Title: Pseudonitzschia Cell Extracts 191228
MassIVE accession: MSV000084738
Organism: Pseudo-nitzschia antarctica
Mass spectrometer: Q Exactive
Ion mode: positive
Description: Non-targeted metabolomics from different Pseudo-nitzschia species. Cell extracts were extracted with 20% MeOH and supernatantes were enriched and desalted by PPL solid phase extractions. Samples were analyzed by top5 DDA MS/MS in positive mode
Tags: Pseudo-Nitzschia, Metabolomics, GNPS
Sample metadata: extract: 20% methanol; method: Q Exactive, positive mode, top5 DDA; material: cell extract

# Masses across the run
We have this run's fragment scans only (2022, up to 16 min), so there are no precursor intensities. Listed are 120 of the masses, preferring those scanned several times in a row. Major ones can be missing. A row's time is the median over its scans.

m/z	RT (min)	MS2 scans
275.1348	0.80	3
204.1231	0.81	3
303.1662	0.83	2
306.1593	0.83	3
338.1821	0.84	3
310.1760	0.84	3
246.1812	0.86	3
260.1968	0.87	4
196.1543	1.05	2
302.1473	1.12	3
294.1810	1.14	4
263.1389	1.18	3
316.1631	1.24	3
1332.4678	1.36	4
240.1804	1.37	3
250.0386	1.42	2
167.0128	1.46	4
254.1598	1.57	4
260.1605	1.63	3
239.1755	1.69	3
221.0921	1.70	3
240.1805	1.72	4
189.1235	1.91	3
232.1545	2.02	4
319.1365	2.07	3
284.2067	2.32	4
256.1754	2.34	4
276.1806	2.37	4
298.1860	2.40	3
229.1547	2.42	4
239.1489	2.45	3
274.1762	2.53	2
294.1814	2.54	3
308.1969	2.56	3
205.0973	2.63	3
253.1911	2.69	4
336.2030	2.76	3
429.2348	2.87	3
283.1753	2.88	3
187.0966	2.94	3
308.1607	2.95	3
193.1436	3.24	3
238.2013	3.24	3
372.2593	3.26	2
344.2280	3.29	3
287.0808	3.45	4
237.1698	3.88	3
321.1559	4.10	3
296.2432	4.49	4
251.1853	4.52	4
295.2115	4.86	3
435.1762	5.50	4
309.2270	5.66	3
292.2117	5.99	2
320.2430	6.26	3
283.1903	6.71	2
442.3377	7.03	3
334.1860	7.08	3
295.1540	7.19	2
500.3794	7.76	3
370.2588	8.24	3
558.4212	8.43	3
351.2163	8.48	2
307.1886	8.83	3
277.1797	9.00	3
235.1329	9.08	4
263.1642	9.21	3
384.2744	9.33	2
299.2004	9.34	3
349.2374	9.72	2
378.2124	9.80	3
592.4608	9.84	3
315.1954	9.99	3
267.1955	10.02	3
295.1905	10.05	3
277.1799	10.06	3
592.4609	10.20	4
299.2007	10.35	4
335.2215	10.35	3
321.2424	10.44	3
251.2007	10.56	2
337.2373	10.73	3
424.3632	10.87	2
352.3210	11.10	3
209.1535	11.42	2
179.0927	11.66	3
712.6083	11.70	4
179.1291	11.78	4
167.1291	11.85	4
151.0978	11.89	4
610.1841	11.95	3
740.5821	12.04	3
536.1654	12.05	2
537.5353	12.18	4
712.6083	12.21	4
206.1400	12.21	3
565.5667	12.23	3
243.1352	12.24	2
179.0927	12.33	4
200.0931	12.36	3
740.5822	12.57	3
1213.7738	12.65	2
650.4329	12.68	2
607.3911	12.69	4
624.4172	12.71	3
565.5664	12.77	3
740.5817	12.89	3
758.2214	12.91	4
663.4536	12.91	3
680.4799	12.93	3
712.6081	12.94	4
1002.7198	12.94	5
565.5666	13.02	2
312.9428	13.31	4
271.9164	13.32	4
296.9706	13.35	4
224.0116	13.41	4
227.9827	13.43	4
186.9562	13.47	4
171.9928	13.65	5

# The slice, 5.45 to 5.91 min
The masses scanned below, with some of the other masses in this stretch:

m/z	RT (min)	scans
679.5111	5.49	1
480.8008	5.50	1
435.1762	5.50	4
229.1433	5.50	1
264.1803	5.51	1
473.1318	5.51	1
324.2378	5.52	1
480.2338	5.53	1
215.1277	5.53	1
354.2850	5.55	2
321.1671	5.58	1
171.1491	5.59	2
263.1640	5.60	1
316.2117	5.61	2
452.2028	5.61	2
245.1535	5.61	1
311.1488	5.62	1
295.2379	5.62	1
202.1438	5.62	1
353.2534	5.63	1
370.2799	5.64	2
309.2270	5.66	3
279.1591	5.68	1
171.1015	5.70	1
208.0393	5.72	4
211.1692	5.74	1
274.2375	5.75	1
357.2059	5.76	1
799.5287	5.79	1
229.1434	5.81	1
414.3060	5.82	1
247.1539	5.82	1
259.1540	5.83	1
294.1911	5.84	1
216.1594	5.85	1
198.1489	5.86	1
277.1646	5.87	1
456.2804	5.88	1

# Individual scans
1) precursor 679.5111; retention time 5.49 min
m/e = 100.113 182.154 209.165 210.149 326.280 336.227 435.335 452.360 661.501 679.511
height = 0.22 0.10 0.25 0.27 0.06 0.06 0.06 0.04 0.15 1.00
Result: Tentatively O=C1CCCCC(=O)NCCCCCCNC(=O)CCCCC(=O)NCCCCCCNC(=O)CCCCC(=O)NCCCCCCN1 or a related isomer (C36H66N6O6, [M+H]+). Estimated probability 0.51.
Chance of each structure for C36H66N6O6 [M+H]+: 0.35 O=C1CCCCC(=O)NCCCCCCNC(=O)CCCCC(=O)NCCCCCCNC(=O)CCCCC(=O)NCCCCCCN1 | 0.65 none of these
Annotated peaks: m/z 679.511 C36H67N6O6+ precursor | m/z 661.501 C36H65N6O5+ loss of H2O | m/z 452.360 C24H46N5O3+ | m/z 435.335 C24H43N4O3+ | m/z 210.149 C12H20NO2+ | m/z 209.165 C12H21N2O+ | m/z 182.154 C11H20NO+ | m/z 100.113 C6H14N+

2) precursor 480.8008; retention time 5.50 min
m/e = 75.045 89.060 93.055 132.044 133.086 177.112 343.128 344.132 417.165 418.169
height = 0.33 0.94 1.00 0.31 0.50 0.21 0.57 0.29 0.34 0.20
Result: By mass alone: 133.086 C6H13O3+, 132.044 C8H6NO+, 93.055 C3H9O3+, 89.060 C4H9O2+, 75.045 C3H7O2+. Often a marker: 133.086 (polyethylene glycol unit), 89.060 (polyethylene glycol unit); isomers are possible. No confident formula. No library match.

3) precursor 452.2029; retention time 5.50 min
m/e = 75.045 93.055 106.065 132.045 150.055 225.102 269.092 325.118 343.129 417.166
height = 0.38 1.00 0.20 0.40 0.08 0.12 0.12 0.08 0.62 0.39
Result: Ion C21H30N3O8+, likely [M+NH4]+ of C21H26N2O8; structure open. Estimated probability 0.93.
Chance of each structure for C21H26N2O8 [M+NH4]+: 0.21 O=C(Nc1ccc(Cc2ccc(NC(=O)OCC(O)CO)cc2)cc1)OCC(O)CO (in silico) | 0.06 O=C(Nc1ccc(Cc2ccc(NC(=O)OC(CO)CO)cc2)cc1)OC(CO)CO | 0.73 none of these
Annotated peaks: m/z 417.166 C21H25N2O7+ loss of H2O + NH3 | m/z 343.129 C18H19N2O5+ | m/z 325.118 C18H17N2O4+ | m/z 225.102 C14H13N2O+ | m/z 150.055 C8H8NO2+ | m/z 132.045 C8H6NO+ | m/z 106.065 C7H8N+ | m/z 93.055 C3H9O3+ | m/z 75.045 C3H7O2+

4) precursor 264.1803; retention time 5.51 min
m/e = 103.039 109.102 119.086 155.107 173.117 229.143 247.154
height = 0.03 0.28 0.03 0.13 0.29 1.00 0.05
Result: Tentatively the lipid MG 9:1;O (C12H22O5, [M+NH4]+). Estimated probability 0.56.
Annotated peaks: m/z 229.143 C12H21O4+ loss of H2O + NH3 | m/z 173.117 C9H17O3+ loss of C3H9NO2 | m/z 155.107 C9H15O2+ | m/z 109.102 C8H13+

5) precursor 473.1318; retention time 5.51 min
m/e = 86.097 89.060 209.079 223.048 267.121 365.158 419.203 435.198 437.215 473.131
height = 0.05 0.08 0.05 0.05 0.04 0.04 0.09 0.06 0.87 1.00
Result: Ion formula probably C21H26KN2O8+. Another ion of the same compound would help confirm this.

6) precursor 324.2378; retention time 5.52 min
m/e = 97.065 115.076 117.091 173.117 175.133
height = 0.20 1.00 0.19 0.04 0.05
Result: Ion C15H34NO6+, likely [M+NH4]+ of C15H30O6; structure open. Estimated probability 0.99.
Annotated peaks: m/z 175.133 C9H19O3+ loss of C6H15NO3 | m/z 173.117 C9H17O3+ | m/z 117.091 C6H13O2+ | m/z 115.076 C6H11O2+ | m/z 97.065 C6H9O+

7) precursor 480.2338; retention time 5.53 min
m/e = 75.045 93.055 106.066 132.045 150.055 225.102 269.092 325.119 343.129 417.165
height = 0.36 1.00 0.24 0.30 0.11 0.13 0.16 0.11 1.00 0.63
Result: By mass alone: 106.066 C7H8N+, 93.055 C3H9O3+, 75.045 C3H7O2+. No confident formula. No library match.

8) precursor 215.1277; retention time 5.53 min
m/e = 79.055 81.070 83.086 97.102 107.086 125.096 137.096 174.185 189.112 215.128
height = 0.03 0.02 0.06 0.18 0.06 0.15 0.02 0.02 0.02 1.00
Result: Tentatively Ethylene azelate, O=C1CCCCCCCC(=O)OCCO1 (C11H18O4, [M+H]+). Estimated probability 0.51.
Chance of each structure: 0.51 Ethylene azelate, O=C1CCCCCCCC(=O)OCCO1 as [M+H]+ | 0.05 9-(2-hydroxyethoxy)-9-oxononanoic acid, O=C(O)CCCCCCCC(=O)OCCO as [M+H-H2O]+ (in silico) | 0.44 none of these
Annotated peaks: m/z 215.128 C11H19O4+ precursor | m/z 189.112 C9H17O4+ loss of C2H2 | m/z 137.096 C9H13O+ loss of C2H6O3 | m/z 125.096 C8H13O+ loss of C3H6O3 | m/z 107.086 C8H11+ loss of C3H8O4 | m/z 97.102 C7H13+ loss of C4H6O4 | m/z 83.086 C6H11+ loss of C5H8O4 | m/z 81.070 C6H9+ loss of C5H10O4 | m/z 79.055 C6H7+ loss of C5H12O4

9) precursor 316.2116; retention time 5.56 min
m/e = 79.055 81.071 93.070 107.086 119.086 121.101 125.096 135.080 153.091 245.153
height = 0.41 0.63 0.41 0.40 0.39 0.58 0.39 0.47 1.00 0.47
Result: Ion C16H30NO5+, likely [M+NH4]+ of C16H26O5; structure open. Estimated probability 0.87.
Annotated peaks: m/z 245.153 C16H21O2+ | m/z 153.091 C9H13O2+ loss of C7H17NO3 | m/z 135.080 C9H11O+ | m/z 125.096 C8H13O+ loss of C8H17NO4 | m/z 121.101 C9H13+ loss of C7H17NO5 | m/z 119.086 C9H11+ | m/z 107.086 C8H11+ | m/z 93.070 C7H9+ | m/z 81.071 C6H9+ | m/z 79.055 C6H7+

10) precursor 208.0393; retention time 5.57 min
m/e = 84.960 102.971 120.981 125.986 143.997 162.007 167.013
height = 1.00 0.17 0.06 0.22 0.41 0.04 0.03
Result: Reads as calcium adduct ion (CaC7H10N3O2+). Estimated probability 0.80.

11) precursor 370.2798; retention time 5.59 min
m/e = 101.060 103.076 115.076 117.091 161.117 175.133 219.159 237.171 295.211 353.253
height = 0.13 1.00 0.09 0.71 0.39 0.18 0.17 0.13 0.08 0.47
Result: Ion C17H40NO7+, likely [M+NH4]+ of C17H36O7; structure open. Estimated probability 0.98.
Chance of each structure for C17H36O7 [M+NH4]+: 0.07 CC(O)COC(C)COC(C)COC(C)COC(C)COCCO (in silico) | 0.03 OCCCOCCCOCCCOCCCOCCOCCCO (in silico) | 0.90 none of these
Annotated peaks: m/z 353.253 C17H37O7+ loss of NH3 | m/z 237.171 C11H25O5+ loss of C6H15NO2 | m/z 175.133 C9H19O3+ | m/z 161.117 C8H17O3+ | m/z 117.091 C6H13O2+ | m/z 115.076 C6H11O2+ | m/z 103.076 C5H11O2+ | m/z 101.060 C5H9O2+

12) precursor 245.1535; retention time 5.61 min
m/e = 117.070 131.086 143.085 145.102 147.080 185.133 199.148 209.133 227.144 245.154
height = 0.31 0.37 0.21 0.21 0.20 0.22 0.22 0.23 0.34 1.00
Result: Ion formula C16H21O2+; adduct and structure open. Estimated probability 1.00.
Annotated peaks: m/z 245.154 C16H21O2+ precursor | m/z 227.144 C16H19O+ loss of H2O | m/z 209.133 C16H17+ loss of 2 H2O | m/z 199.148 C15H19+ loss of CH2O2 | m/z 185.133 C14H17+ loss of C2H4O2 | m/z 147.080 C10H11O+ loss of C6H10O | m/z 145.102 C11H13+ loss of C5H8O2 | m/z 143.085 C11H11+ loss of C5H10O2 | m/z 131.086 C10H11+ loss of C6H10O2 | m/z 117.070 C9H9+ loss of C7H12O2

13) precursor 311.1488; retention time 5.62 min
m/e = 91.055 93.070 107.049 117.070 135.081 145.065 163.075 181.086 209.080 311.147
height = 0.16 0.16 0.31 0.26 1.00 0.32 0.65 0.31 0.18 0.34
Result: Ion formula C16H23O6+; adduct and structure open. Estimated probability 1.00.
Annotated peaks: m/z 311.147 C16H23O6+ precursor | m/z 209.080 C11H13O4+ loss of C5H10O2 | m/z 181.086 C10H13O3+ loss of C6H10O3 | m/z 163.075 C10H11O2+ loss of C6H12O4 | m/z 145.065 C10H9O+ loss of C6H14O5 | m/z 135.081 C9H11O+ loss of C7H12O5 | m/z 117.070 C9H9+ loss of C7H14O6 | m/z 107.049 C7H7O+ | m/z 93.070 C7H9+ | m/z 91.055 C7H7+

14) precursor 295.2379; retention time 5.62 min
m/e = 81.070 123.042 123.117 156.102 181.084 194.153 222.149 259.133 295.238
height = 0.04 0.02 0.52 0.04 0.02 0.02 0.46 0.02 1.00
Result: Ion formula C17H31N2O2+; adduct and structure open. Estimated probability 1.00.
Annotated peaks: m/z 295.238 C17H31N2O2+ precursor | m/z 222.149 C13H20NO2+ loss of C4H11N | m/z 156.102 C8H14NO2+ loss of C9H17N | m/z 123.117 C9H15+ loss of C8H16N2O2 | m/z 81.070 C6H9+

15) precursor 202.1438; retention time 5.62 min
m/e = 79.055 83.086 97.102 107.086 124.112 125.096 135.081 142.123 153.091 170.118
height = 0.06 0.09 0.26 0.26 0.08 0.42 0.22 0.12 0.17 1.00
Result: Ion C10H20NO3+, likely [M+H]+ of C10H19NO3; structure open. Estimated probability 0.99. Likely class: Fatty Acyls.
Chance of each structure for C10H19NO3 [M+H]+: 0.42 methyl 9-amino-9-oxononanoate, COC(=O)CCCCCCCC(N)=O | 0.03 10-amino-10-oxodecanoic acid, NC(=O)CCCCCCCCC(=O)O | 0.03 8-amino-3,6-dimethyl-8-oxooctanoic acid, CC(CCC(C)CC(=O)O)CC(N)=O | 0.52 none of these
Annotated peaks: m/z 170.118 C9H16NO2+ loss of CH4O | m/z 153.091 C9H13O2+ | m/z 142.123 C8H16NO+ loss of C2H4O2 | m/z 135.081 C9H11O+ | m/z 125.096 C8H13O+ loss of C2H7NO2 | m/z 124.112 C8H14N+ loss of C2H6O3 | m/z 107.086 C8H11+ | m/z 97.102 C7H13+ loss of C3H7NO3 | m/z 83.086 C6H11+ loss of C4H9NO3 | m/z 79.055 C6H7+

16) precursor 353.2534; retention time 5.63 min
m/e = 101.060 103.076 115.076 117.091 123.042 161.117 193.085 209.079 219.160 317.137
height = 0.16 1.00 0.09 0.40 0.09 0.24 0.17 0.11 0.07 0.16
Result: Elutes with scan 11, and together they fit one molecule, C17H36O7, as [M+NH4]+ there and [M+H]+ here. The ion is then C17H37O7+.
Chance of each structure for C17H36O7 [M+H]+: 0.06 CC(O)COC(C)COC(C)COC(C)COC(C)COCCO (in silico) | 0.06 CC(CO)OCC(C)OCC(C)OCC(C)OCC(C)OCCO (in silico) | 0.88 none of these
Annotated peaks: m/z 219.160 C11H23O4+ loss of C6H14O3 | m/z 161.117 C8H17O3+ loss of C9H20O4 | m/z 117.091 C6H13O2+ | m/z 115.076 C6H11O2+ | m/z 103.076 C5H11O2+ | m/z 101.060 C5H9O2+

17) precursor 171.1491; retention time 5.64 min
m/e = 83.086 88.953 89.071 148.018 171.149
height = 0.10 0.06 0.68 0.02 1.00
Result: Ion C9H19N2O+, likely [M+H]+ of C9H18N2O; structure open. Estimated probability 0.93.
Chance of each structure for C9H18N2O [M+H]+: 0.08 2-amino-N-cyclohexylpropanamide, CC(N)C(=O)NC1CCCCC1 | 0.04 2-(methylamino)-N-(1-methylcyclopentyl)acetamide, CNCC(=O)NC1(C)CCCC1 | 0.04 1-Cyclohexyl-3-ethylurea, CCNC(=O)NC1CCCCC1 | 0.84 none of these
Annotated peaks: m/z 171.149 C9H19N2O+ precursor | m/z 89.071 C3H9N2O+ loss of C6H10 | m/z 83.086 C6H11+ loss of C3H8N2O

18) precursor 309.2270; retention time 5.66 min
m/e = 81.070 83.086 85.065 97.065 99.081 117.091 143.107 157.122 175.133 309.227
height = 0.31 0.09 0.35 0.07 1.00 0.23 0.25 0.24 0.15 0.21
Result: Ion formula C15H33O6+; adduct and structure open. Estimated probability 1.00.
Annotated peaks: m/z 309.227 C15H33O6+ precursor | m/z 175.133 C9H19O3+ loss of C6H14O3 | m/z 157.122 C9H17O2+ | m/z 143.107 C8H15O2+ | m/z 117.091 C6H13O2+ loss of C9H20O4 | m/z 99.081 C6H11O+ | m/z 97.065 C6H9O+ | m/z 85.065 C5H9O+ | m/z 83.086 C6H11+ | m/z 81.070 C6H9+

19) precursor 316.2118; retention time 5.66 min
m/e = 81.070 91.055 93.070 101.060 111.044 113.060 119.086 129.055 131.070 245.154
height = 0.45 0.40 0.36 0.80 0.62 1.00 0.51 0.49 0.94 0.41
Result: Ion C16H30NO5+, likely [M+NH4]+ of C16H26O5; structure open. Estimated probability 0.99.
Annotated peaks: m/z 245.154 C16H21O2+ | m/z 131.070 C6H11O3+ loss of C10H19NO2 | m/z 129.055 C6H9O3+ loss of C10H21NO2 | m/z 119.086 C9H11+ | m/z 113.060 C6H9O2+ | m/z 111.044 C6H7O2+ | m/z 101.060 C5H9O2+ | m/z 93.070 C7H9+ | m/z 91.055 C7H7+ | m/z 81.070 C6H9+

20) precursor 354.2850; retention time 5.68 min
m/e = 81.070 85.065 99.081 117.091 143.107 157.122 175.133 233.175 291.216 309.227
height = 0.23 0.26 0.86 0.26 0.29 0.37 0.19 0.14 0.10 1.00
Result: Ion C17H40NO6+, likely [M+NH4]+ of C17H36O6; structure open. Estimated probability 0.79.
Annotated peaks: m/z 309.227 C15H33O6+ loss of C2H7N | m/z 175.133 C9H19O3+ | m/z 157.122 C9H17O2+ | m/z 143.107 C8H15O2+ | m/z 117.091 C6H13O2+ | m/z 99.081 C6H11O+ | m/z 85.065 C5H9O+ | m/z 81.070 C6H9+

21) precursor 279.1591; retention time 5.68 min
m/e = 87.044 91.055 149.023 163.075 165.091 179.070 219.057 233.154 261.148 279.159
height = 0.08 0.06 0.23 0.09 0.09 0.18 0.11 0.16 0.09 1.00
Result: Ion formula C16H23O4+; adduct and structure open. Estimated probability 1.00.
Annotated peaks: m/z 279.159 C16H23O4+ precursor | m/z 233.154 C15H21O2+ loss of CH2O2 | m/z 179.070 C10H11O3+ loss of C6H12O | m/z 165.091 C10H13O2+ loss of C6H10O2 | m/z 163.075 C10H11O2+ loss of C6H12O2 | m/z 149.023 C8H5O3+ loss of C8H18O | m/z 91.055 C7H7+ loss of C9H16O4 | m/z 87.044 C4H7O2+ loss of C12H16O2

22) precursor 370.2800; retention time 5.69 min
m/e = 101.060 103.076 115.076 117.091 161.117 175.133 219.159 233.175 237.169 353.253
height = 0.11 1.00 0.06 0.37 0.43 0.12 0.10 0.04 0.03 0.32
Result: Ion C17H40NO7+, likely [M+NH4]+ of C17H36O7; structure open. Estimated probability 0.98. Likely class: Organooxygen compounds.
Chance of each structure for C17H36O7 [M+NH4]+: 0.07 CC(O)COC(C)COC(C)COC(C)COC(C)COCCO (in silico) | 0.03 OCCCOCCCOCCCOCCCOCCOCCCO (in silico) | 0.90 none of these
Annotated peaks: m/z 353.253 C17H37O7+ loss of NH3 | m/z 175.133 C9H19O3+ | m/z 161.117 C8H17O3+ | m/z 117.091 C6H13O2+ | m/z 115.076 C6H11O2+ | m/z 103.076 C5H11O2+ | m/z 101.060 C5H9O2+

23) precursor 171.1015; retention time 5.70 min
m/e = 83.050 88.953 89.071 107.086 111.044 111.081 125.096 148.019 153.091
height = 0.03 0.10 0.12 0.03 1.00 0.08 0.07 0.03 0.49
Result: Ion C9H15O3+, likely [M+H]+ of C9H14O3; structure open. Estimated probability 0.92.
Chance of each structure for C9H14O3 [M+H]+: 0.16 4-hydroxybut-2-enyl 2-methylbut-2-enoate, CC=C(C)C(=O)OCC=CCO | 0.05 3-Hexenyl pyruvate, CCC=CCCOC(=O)C(C)=O | 0.79 none of these
Annotated peaks: m/z 153.091 C9H13O2+ loss of H2O | m/z 125.096 C8H13O+ loss of CH2O2 | m/z 111.081 C7H11O+ loss of C2H4O2 | m/z 111.044 C6H7O2+ loss of C3H8O

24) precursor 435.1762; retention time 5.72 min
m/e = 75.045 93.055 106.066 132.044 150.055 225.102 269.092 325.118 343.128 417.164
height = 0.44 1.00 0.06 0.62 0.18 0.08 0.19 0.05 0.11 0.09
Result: Ion C21H27N2O8+, likely [M+H]+ of C21H26N2O8; structure open. Estimated probability 0.87.
Chance of each structure for C21H26N2O8 [M+H]+: 0.20 O=C(Nc1ccc(Cc2ccc(NC(=O)OCC(O)CO)cc2)cc1)OCC(O)CO (in silico) | 0.03 O=C(Nc1ccc(Cc2ccc(NC(=O)OC(CO)CO)cc2)cc1)OC(CO)CO | 0.77 none of these
Annotated peaks: m/z 343.128 C15H21NO8+• | m/z 325.118 C18H17N2O4+ | m/z 269.092 C15H13N2O3+ loss of C6H14O5 | m/z 225.102 C14H13N2O+ | m/z 150.055 C8H8NO2+ | m/z 132.044 C8H6NO+ | m/z 106.066 C7H8N+ | m/z 93.055 C3H9O3+ | m/z 75.045 C3H7O2+

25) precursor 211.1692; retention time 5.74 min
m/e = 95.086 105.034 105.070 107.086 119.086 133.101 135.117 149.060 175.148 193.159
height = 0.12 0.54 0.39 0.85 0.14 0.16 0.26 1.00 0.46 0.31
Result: Ion C13H23O2+, likely [M+H]+ of C13H22O2; structure open. Estimated probability 0.92.
Annotated peaks: m/z 193.159 C13H21O+ loss of H2O | m/z 175.148 C13H19+ loss of 2 H2O | m/z 135.117 C10H15+ loss of C3H8O2 | m/z 133.101 C10H13+ | m/z 107.086 C8H11+ loss of C5H12O2 | m/z 105.070 C8H9+ | m/z 95.086 C7H11+ loss of C6H12O2

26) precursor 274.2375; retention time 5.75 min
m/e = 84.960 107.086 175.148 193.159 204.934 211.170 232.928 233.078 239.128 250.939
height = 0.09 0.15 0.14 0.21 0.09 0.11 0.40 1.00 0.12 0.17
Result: No confident formula. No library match.

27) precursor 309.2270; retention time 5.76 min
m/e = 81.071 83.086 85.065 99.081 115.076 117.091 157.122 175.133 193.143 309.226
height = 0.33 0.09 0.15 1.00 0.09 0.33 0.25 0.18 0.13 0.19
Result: Ion C15H33O6+, likely [M+H]+ of C15H32O6; structure open. Estimated probability 0.96.
Chance of each structure for C15H32O6 [M+H]+: 0.08 1-[2,2-bis(2-hydroxypropoxymethyl)butoxy]propan-2-ol, CCC(COCC(C)O)(COCC(C)O)COCC(C)O | 0.07 3-[2,2-bis(3-hydroxypropoxymethyl)butoxy]propan-1-ol, CCC(COCCCO)(COCCCO)COCCCO | 0.85 none of these
Annotated peaks: m/z 309.226 C15H33O6+ precursor | m/z 193.143 C9H21O4+ loss of C6H12O2 | m/z 175.133 C9H19O3+ loss of C6H14O3 | m/z 157.122 C9H17O2+ | m/z 117.091 C6H13O2+ loss of C9H20O4 | m/z 115.076 C6H11O2+ | m/z 99.081 C6H11O+ | m/z 85.065 C5H9O+ | m/z 83.086 C6H11+ | m/z 81.071 C6H9+

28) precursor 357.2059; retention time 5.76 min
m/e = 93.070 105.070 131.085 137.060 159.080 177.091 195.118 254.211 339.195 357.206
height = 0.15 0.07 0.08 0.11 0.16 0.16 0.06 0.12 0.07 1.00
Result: Ion formula C22H29O4+; adduct and structure open. Estimated probability 1.00.
Annotated peaks: m/z 357.206 C22H29O4+ precursor | m/z 195.118 C15H15+ loss of C7H14O4 | m/z 177.091 C11H13O2+ loss of C11H16O2 | m/z 159.080 C11H11O+ loss of C11H18O3 | m/z 137.060 C8H9O2+ | m/z 131.085 C10H11+ | m/z 105.070 C8H9+ | m/z 93.070 C7H9+

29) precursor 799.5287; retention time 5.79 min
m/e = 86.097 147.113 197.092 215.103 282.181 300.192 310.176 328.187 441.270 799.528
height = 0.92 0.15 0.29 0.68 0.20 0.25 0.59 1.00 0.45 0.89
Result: By mass alone: 147.113 C6H15N2O2+, 86.097 C5H12N+. Often a marker: 86.097 (leucine or isoleucine immonium); isomers are possible. No confident formula. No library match.

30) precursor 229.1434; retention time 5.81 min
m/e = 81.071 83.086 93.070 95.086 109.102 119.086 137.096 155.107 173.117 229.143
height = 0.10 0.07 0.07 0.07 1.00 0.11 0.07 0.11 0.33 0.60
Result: Ion C12H21O4+, likely [M+H]+ of C12H20O4; structure open. Estimated probability 0.91.
Annotated peaks: m/z 229.143 C12H21O4+ precursor | m/z 173.117 C9H17O3+ loss of C3H4O | m/z 155.107 C9H15O2+ loss of C3H6O2 | m/z 137.096 C9H13O+ loss of C3H8O3 | m/z 119.086 C9H11+ | m/z 109.102 C8H13+ loss of C4H8O4 | m/z 95.086 C7H11+ loss of C5H10O4 | m/z 93.070 C7H9+ loss of C5H12O4 | m/z 83.086 C6H11+ loss of C6H10O4 | m/z 81.071 C6H9+ loss of C6H12O4

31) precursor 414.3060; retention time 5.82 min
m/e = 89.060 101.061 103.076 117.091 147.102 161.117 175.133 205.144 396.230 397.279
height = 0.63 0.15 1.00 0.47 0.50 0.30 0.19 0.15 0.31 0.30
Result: Ion C19H44NO8+, likely [M+NH4]+ of C19H40O8; structure open. Estimated probability 0.89.
Annotated peaks: m/z 397.279 C19H41O8+ loss of NH3 | m/z 205.144 C10H21O4+ | m/z 175.133 C9H19O3+ | m/z 161.117 C8H17O3+ | m/z 147.102 C7H15O3+ | m/z 117.091 C6H13O2+ | m/z 103.076 C5H11O2+ | m/z 101.061 C5H9O2+ | m/z 89.060 C4H9O2+

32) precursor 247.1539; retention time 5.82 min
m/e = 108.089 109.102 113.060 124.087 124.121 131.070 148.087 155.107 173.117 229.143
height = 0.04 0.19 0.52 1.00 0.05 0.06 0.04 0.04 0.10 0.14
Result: Ion C12H23O5+, likely [M+H]+ of C12H22O5; structure open.

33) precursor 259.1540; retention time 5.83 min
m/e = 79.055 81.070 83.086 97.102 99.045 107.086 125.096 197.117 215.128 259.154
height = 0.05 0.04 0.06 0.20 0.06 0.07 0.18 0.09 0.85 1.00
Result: Ion formula C13H23O5+; adduct and structure open. Estimated probability 0.91.
Annotated peaks: m/z 259.154 C13H23O5+ precursor | m/z 215.128 C11H19O4+ loss of C2H4O | m/z 197.117 C11H17O3+ loss of C2H6O2 | m/z 125.096 C8H13O+ loss of C5H10O4 | m/z 107.086 C8H11+ loss of C5H12O5 | m/z 99.045 C5H7O2+ loss of C8H16O3 | m/z 97.102 C7H13+ loss of C6H10O5 | m/z 83.086 C6H11+ loss of C7H12O5 | m/z 81.070 C6H9+ loss of C7H14O5 | m/z 79.055 C6H7+ loss of C7H16O5

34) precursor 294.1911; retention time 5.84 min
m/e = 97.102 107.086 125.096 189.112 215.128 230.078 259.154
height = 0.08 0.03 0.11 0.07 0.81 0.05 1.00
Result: Ion C13H28NO6+, likely [M+NH4]+ of C13H24O6; structure open. Estimated probability 1.00.
Chance of each structure for C13H24O6 [M+NH4]+: 0.43 bis(2-hydroxyethyl) nonanedioate, O=C(CCCCCCCC(=O)OCCO)OCCO | 0.18 9-[2-(2-hydroxyethoxy)ethoxy]-9-oxononanoic acid, O=C(O)CCCCCCCC(=O)OCCOCCO | 0.07 bis(2-hydroxyethyl) 2,2-di(propan-2-yl)propanedioate, CC(C)C(C(=O)OCCO)(C(=O)OCCO)C(C)C | 0.32 none of these
Annotated peaks: m/z 259.154 C13H23O5+ loss of H2O + NH3 | m/z 215.128 C11H19O4+ | m/z 189.112 C9H17O4+ loss of C4H11NO2 | m/z 125.096 C8H13O+ | m/z 97.102 C7H13+ loss of C6H15NO6

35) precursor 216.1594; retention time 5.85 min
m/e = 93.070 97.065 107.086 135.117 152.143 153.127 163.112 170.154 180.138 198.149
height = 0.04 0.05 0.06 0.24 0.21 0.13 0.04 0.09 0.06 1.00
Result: Ion C11H22NO3+, likely [M+H]+ of C11H21NO3; structure open. Estimated probability 1.00.
Chance of each structure for C11H21NO3 [M+H]+: 0.19 11-amino-11-oxoundecanoic acid, NC(=O)CCCCCCCCCC(=O)O (in silico) | 0.03 11-amino-2-oxoundecanoic acid, NCCCCCCCCCC(=O)C(=O)O | 0.78 none of these
Annotated peaks: m/z 198.149 C11H20NO2+ loss of H2O | m/z 180.138 C11H18NO+ loss of 2 H2O | m/z 170.154 C10H20NO+ loss of CH2O2 | m/z 163.112 C11H15O+ loss of 2 H2O + NH3 | m/z 153.127 C10H17O+ loss of CH5NO2 | m/z 152.143 C10H18N+ loss of CH2O2 + H2O | m/z 135.117 C10H15+ | m/z 107.086 C8H11+ | m/z 97.065 C6H9O+ loss of C5H13NO2 | m/z 93.070 C7H9+

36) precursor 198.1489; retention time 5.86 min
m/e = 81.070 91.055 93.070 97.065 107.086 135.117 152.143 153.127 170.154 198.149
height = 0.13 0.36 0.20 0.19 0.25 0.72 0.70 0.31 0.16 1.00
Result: Appears at about the same time as scan 35, and the two masses fit one molecule, C11H21NO3, as [M+H]+ there and [M+H-H2O]+ here. The ion is then C11H20NO2+.
Annotated peaks: m/z 198.149 C11H20NO2+ precursor | m/z 170.154 C10H20NO+ loss of CO | m/z 153.127 C10H17O+ loss of CH3NO | m/z 152.143 C10H18N+ loss of CH2O2 | m/z 135.117 C10H15+ loss of CH5NO2 | m/z 107.086 C8H11+ loss of C3H9NO2 | m/z 97.065 C6H9O+ loss of C5H11NO | m/z 93.070 C7H9+ loss of C4H11NO2 | m/z 91.055 C7H7+ | m/z 81.070 C6H9+ loss of C5H11NO2

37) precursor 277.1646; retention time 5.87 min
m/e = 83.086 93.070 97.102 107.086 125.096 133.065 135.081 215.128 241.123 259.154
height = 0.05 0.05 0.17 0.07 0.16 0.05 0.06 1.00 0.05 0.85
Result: Appears at about the same time as scan 34, and together they fit one molecule, C13H24O6, as [M+NH4]+ there and [M+H]+ here. That would make the ion C13H25O6+.
Chance of each structure for C13H24O6 [M+H]+: 0.48 bis(2-hydroxyethyl) nonanedioate, O=C(CCCCCCCC(=O)OCCO)OCCO | 0.10 9-[2-(2-hydroxyethoxy)ethoxy]-9-oxononanoic acid, O=C(O)CCCCCCCC(=O)OCCOCCO | 0.42 none of these
Annotated peaks: m/z 259.154 C13H23O5+ loss of H2O | m/z 215.128 C11H19O4+ loss of C2H6O2 | m/z 135.081 C9H11O+ | m/z 133.065 C9H9O+ | m/z 125.096 C8H13O+ loss of C5H12O5 | m/z 107.086 C8H11+ | m/z 97.102 C7H13+ loss of C6H12O6 | m/z 93.070 C7H9+ | m/z 83.086 C6H11+ loss of C7H14O6

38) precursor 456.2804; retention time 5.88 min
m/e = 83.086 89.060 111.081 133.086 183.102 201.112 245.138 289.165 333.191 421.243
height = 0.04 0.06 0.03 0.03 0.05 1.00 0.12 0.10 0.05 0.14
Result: Ion C20H42NO10+, likely [M+NH4]+ of C20H38O10; structure open. Estimated probability 0.99.
Chance of each structure for C20H38O10 [M+NH4]+: 0.18 O=C(O)CCCCCCC(=O)OCCOCCOCCOCCOCCOCCO (in silico) | 0.82 none of these
Annotated peaks: m/z 421.243 C20H37O9+ loss of H2O + NH3 | m/z 245.138 C12H21O5+ | m/z 201.112 C10H17O4+ | m/z 183.102 C10H15O3+ | m/z 89.060 C4H9O2+ | m/z 83.086 C6H11+

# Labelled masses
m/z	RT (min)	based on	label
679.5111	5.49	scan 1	tentatively O=C1CCCCC(=O)NCCCCCCNC(=O)CCCCC(=O)NCCCCCCNC(=O)CCCCC(=O)NCCCCCCN1 or an isomer, C36H66N6O6 [M+H]+, usually a lab contaminant
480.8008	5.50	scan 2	unlabelled
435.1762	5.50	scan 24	probably C21H26N2O8 [M+H]+
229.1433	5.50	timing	probably [M+H-H2O]+ of the molecule that gives 264.1803 (tentatively MG 9:1;O)
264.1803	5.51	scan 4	tentatively MG 9:1;O, C12H22O5 [M+NH4]+
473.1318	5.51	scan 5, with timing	probably [M+K]+ of the molecule that gives 435.1762 (C21H26N2O8)
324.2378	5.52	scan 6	probably C15H30O6 [M+NH4]+
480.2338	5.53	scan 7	unlabelled
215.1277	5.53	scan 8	tentatively Ethylene azelate, C11H18O4 [M+H]+, usually a lab contaminant
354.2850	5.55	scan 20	probably C17H36O6 [M+NH4]+
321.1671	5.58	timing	probably [M+Na]+ of the molecule that gives 316.2117 (C16H26O5)
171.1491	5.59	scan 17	probably C9H18N2O [M+H]+
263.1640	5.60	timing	probably [M+H-2H2O]+ of the molecule that gives 316.2117 (C16H26O5)
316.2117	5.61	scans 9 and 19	probably C16H26O5 [M+NH4]+
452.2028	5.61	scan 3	probably C21H26N2O8 [M+NH4]+
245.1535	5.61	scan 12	C16H21O2+
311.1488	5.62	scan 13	C16H23O6+
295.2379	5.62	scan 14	C17H31N2O2+
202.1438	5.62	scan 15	probably C10H19NO3 [M+H]+
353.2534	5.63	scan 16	probably C17H36O7 [M+H]+
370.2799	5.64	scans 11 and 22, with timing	probably [M+NH4]+ of the molecule that gives 353.2534 (C17H36O7)
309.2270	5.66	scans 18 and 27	probably C15H32O6 [M+H]+
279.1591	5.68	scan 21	C16H23O4+
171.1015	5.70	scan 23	probably C9H14O3 [M+H]+
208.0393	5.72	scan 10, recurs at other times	probably a calcium adduct ion (perhaps background, or a peak's tail)
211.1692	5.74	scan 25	probably C13H22O2 [M+H]+
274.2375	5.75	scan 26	unlabelled
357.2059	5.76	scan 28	C22H29O4+
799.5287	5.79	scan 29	unlabelled
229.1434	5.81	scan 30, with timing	probably [M+H-H2O]+ of the molecule that gives 247.1539 (C12H22O5)
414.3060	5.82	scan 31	probably C19H40O8 [M+NH4]+
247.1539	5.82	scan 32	probably C12H22O5 [M+H]+
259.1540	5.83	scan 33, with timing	probably [M+H-H2O]+ of the molecule that gives 277.1646 (C13H24O6)
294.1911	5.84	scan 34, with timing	probably [M+NH4]+ of the molecule that gives 277.1646 (C13H24O6)
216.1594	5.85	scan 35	probably C11H21NO3 [M+H]+
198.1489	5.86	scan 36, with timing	probably [M+H-H2O]+ of the molecule that gives 216.1594 (C11H21NO3)
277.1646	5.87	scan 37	probably C13H24O6 [M+H]+
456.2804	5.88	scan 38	probably C20H38O10 [M+NH4]+

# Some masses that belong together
- At 5.50 min, 2 masses probably come from one molecule, C21H26N2O8: 435.1762 [M+H]+ and 473.1318 [M+K]+.
- At 5.51 min, 2 masses probably come from one molecule, tentatively MG 9:1;O (C12H22O5): 264.1803 [M+NH4]+ and 229.1433 [M+H-H2O]+.
- At 5.61 min, 3 masses probably come from one molecule, C16H26O5: 316.2117 [M+NH4]+, 321.1671 [M+Na]+ and 263.1640 [M+H-2H2O]+.
- At 5.63 min, 2 masses probably come from one molecule, C17H36O7: 353.2534 [M+H]+ and 370.2799 [M+NH4]+.
- At 5.82 min, 2 masses probably come from one molecule, C12H22O5: 247.1539 [M+H]+ and 229.1434 [M+H-H2O]+.
- At 5.85 min, 2 masses probably come from one molecule, C11H21NO3: 216.1594 [M+H]+ and 198.1489 [M+H-H2O]+.
- At 5.87 min, 3 masses probably come from one molecule, C13H24O6: 277.1646 [M+H]+, 294.1911 [M+NH4]+ and 259.1540 [M+H-H2O]+.